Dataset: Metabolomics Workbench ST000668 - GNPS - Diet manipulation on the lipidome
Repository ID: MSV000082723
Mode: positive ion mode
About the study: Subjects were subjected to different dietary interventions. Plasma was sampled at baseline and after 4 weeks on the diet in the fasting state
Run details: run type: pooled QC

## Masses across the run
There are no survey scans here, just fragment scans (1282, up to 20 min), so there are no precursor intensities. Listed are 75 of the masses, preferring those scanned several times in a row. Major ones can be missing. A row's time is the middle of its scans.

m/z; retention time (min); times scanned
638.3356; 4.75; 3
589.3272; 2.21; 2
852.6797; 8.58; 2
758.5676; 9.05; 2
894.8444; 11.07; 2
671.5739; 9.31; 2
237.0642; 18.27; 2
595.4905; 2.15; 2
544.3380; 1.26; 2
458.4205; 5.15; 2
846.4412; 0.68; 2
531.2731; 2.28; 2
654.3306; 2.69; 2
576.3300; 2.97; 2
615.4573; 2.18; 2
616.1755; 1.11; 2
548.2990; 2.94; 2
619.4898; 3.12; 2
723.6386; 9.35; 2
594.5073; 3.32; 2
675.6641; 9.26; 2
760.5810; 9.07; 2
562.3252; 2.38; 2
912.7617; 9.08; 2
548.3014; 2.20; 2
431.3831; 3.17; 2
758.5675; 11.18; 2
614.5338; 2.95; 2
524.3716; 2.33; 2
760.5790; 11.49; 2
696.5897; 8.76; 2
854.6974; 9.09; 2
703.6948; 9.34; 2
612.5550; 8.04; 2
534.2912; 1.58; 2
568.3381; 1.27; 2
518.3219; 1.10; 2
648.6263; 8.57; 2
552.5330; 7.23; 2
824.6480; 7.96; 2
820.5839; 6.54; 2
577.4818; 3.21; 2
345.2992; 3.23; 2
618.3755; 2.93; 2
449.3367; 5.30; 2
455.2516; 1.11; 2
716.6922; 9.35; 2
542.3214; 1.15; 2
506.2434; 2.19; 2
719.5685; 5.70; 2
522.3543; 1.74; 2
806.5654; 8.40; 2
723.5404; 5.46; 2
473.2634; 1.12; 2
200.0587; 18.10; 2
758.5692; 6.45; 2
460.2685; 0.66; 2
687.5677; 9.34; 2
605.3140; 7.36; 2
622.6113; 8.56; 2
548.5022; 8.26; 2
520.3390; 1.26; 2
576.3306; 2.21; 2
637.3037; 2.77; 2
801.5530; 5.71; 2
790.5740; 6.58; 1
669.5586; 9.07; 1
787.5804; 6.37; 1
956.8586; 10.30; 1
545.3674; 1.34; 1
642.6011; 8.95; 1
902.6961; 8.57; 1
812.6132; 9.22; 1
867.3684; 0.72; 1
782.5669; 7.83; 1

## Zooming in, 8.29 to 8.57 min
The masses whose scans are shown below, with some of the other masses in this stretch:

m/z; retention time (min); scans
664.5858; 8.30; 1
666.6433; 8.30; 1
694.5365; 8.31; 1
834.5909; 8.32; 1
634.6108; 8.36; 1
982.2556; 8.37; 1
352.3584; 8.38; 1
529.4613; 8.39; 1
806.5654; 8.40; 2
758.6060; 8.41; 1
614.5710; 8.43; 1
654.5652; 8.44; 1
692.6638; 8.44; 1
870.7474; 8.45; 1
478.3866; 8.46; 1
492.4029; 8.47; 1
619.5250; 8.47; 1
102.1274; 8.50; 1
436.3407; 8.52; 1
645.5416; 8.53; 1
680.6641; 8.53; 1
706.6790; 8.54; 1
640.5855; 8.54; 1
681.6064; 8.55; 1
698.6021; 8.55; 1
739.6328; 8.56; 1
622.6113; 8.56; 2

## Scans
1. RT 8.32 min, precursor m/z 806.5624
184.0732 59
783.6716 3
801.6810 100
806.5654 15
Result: Ion formula probably C46H81NO8P+. Much of the strong signal is not assigned to this ion.

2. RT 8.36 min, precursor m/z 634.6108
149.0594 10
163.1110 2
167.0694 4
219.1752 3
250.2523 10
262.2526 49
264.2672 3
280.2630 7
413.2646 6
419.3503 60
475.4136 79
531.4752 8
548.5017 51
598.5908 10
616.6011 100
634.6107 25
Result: Ion formula C41H80NO3+; adduct and structure open.
Annotated peaks:
149.0594: C9H9O2+
167.0694: C9H11O3+
250.2523: C17H32N+
262.2526: C18H32N+
280.2630: C18H34NO+
548.5017: C35H66NO3+ (C6H14 lost)
598.5908: C41H76NO+ (2 H2O lost)
616.6011: C41H78NO2+ (H2O lost)
634.6107: precursor

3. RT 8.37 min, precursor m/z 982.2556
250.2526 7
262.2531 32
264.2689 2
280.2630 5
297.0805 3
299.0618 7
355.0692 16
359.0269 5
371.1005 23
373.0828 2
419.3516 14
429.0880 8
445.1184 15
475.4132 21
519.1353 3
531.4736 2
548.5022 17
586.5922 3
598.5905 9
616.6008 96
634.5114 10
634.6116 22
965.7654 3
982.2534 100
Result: Likely siloxane background ion. This scan alone may not settle the call.

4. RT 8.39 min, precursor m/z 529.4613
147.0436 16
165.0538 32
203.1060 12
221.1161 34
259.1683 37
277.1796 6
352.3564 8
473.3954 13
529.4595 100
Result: [M+H]+ of C35H60O3; a weak lead is CCCCCCCCCCCCCCCCCCOC(=O)C=Cc1cc(C(C)(C)C)c(O)c(C(C)(C)C)c1 or something close to it.
Annotated peaks:
147.0436: C9H7O2+
165.0538: C9H9O3+
203.1060: C13H15O2+
221.1161: C13H17O3+
259.1683: C17H23O2+
277.1796: C17H25O3+
473.3954: C31H53O3+ (C4H8 lost)
529.4595: precursor

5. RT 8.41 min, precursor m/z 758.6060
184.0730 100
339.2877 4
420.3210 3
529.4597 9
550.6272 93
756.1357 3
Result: Ion formula probably C43H85NO7P+.
Annotated peaks:
184.0730: C5H15NO4P+
339.2877: C21H39O3+
550.6272: C38H80N+

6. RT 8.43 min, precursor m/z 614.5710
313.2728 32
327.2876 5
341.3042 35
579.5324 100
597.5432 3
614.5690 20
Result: Lipid: DG 16:0_18:0 (C37H72O5, [M+NH4]+). The spectrum gives chain length, not branching or attachment site.
Annotated peaks:
313.2728: C19H37O3+
327.2876: C20H39O3+
341.3042: C21H41O3+
579.5324: C37H71O4+ (H2O + NH3 lost)
614.5690: precursor

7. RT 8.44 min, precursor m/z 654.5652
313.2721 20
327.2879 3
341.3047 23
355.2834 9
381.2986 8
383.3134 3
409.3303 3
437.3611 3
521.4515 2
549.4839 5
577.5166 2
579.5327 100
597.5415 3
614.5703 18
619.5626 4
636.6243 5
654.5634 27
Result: Ion formula probably C39H76NO6+.
Annotated peaks:
313.2721: C19H37O3+
341.3047: C21H41O3+
355.2834: C21H39O4+
381.2986: C23H41O4+
549.4839: C35H65O4+
579.5327: C37H71O4+ (C2H5NO2 lost)
654.5634: precursor

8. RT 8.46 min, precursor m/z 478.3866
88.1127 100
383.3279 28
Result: Ion formula C29H52NO4+; adduct and structure open. This scan alone may not settle the call.
Annotated peaks:
88.1127: C5H14N+
383.3279: C27H43O+

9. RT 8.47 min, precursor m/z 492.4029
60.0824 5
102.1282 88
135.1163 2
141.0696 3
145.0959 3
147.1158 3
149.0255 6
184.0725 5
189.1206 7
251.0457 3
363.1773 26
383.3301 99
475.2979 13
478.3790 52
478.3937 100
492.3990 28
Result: Ion formula C30H54NO4+; adduct and structure open. This scan alone may not settle the call.

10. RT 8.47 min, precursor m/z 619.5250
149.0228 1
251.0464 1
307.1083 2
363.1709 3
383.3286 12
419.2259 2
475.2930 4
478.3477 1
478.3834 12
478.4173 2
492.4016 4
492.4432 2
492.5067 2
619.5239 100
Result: Elutes with scan 6, and the two masses fit one molecule, C37H72O5, as [M+NH4]+ there and [M+Na]+ here. That would make the ion C37H72NaO5+.

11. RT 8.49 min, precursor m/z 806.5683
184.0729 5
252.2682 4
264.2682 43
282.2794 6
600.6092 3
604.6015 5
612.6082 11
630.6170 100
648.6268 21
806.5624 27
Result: Ion formula probably C46H81NO8P+.

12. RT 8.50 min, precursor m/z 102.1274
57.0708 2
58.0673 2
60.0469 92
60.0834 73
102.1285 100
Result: Ion formula probably C6H16N+. Much of the strong signal is not assigned to this ion.

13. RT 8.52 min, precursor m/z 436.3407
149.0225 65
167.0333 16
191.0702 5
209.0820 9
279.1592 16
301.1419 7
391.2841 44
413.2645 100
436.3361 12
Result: Ion C26H46NO4+, likely [M+NH4]+ of C26H42O4; structure open. Class: Benzene and substituted derivatives. This scan alone may not settle the call.
Annotated peaks:
149.0225: C8H5O3+
167.0333: C8H7O4+
191.0702: C11H11O3+
209.0820: C11H13O4+
279.1592: C16H23O4+
391.2841: C24H39O4+ (C2H7N lost)

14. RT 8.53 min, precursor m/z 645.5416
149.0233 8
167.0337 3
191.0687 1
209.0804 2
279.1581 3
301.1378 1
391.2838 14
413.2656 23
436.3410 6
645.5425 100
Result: Ion formula C39H74NaO5+; adduct and structure open. This ion alone may not settle the call.

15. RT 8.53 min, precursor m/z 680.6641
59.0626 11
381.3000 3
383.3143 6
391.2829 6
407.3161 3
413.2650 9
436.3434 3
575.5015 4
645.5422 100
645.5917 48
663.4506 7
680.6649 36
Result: Likely inorganic or metal-containing ion. This scan alone may not settle the call.

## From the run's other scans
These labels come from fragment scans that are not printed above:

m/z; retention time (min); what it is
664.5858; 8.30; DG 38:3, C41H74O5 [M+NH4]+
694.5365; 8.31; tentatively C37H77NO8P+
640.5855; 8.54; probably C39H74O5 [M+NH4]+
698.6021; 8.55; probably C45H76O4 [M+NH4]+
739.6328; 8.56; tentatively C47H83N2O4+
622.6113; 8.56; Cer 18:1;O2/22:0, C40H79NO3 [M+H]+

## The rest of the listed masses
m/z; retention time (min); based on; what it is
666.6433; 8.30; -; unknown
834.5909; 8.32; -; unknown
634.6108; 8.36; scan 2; C41H80NO3+
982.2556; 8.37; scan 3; probably a siloxane background ion
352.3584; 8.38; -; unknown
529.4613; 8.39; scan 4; tentatively CCCCCCCCCCCCCCCCCCOC(=O)C=Cc1cc(C(C)(C)C)c(O)c(C(C)(C)C)c1 or an isomer, C35H60O3 [M+H]+, usually a lab contaminant
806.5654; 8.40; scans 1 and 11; tentatively C46H81NO8P+ (the spectrum may be mixed)
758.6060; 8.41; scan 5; tentatively C43H85NO7P+
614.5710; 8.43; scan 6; DG 16:0_18:0, C37H72O5 [M+NH4]+
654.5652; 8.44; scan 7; tentatively C39H76NO6+
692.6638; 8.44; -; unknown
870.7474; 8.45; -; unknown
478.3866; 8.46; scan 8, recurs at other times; probably C29H52NO4+ (perhaps background, or a peak's tail)
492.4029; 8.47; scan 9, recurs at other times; probably C30H54NO4+ (perhaps background, or a peak's tail)
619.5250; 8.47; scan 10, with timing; probably [M+Na]+ of the molecule that gives 614.5710 (DG 16:0_18:0)
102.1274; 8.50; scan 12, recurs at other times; tentatively C6H16N+ (the spectrum may be mixed) (perhaps background, or a peak's tail)
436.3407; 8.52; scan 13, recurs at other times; probably C26H42O4 [M+NH4]+ (perhaps background, or a peak's tail)
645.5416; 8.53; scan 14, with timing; probably [M+Na]+ of the molecule that gives 640.5855 (C39H74O5)
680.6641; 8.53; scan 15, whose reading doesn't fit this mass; unknown
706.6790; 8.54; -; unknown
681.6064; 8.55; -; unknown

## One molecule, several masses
- At 8.43 min, 2 masses probably come from one molecule, DG 16:0_18:0 (C37H72O5): 614.5710 [M+NH4]+ and 619.5250 [M+Na]+.
- At 8.54 min, 2 masses probably come from one molecule, C39H74O5: 640.5855 [M+NH4]+ and 645.5416 [M+Na]+.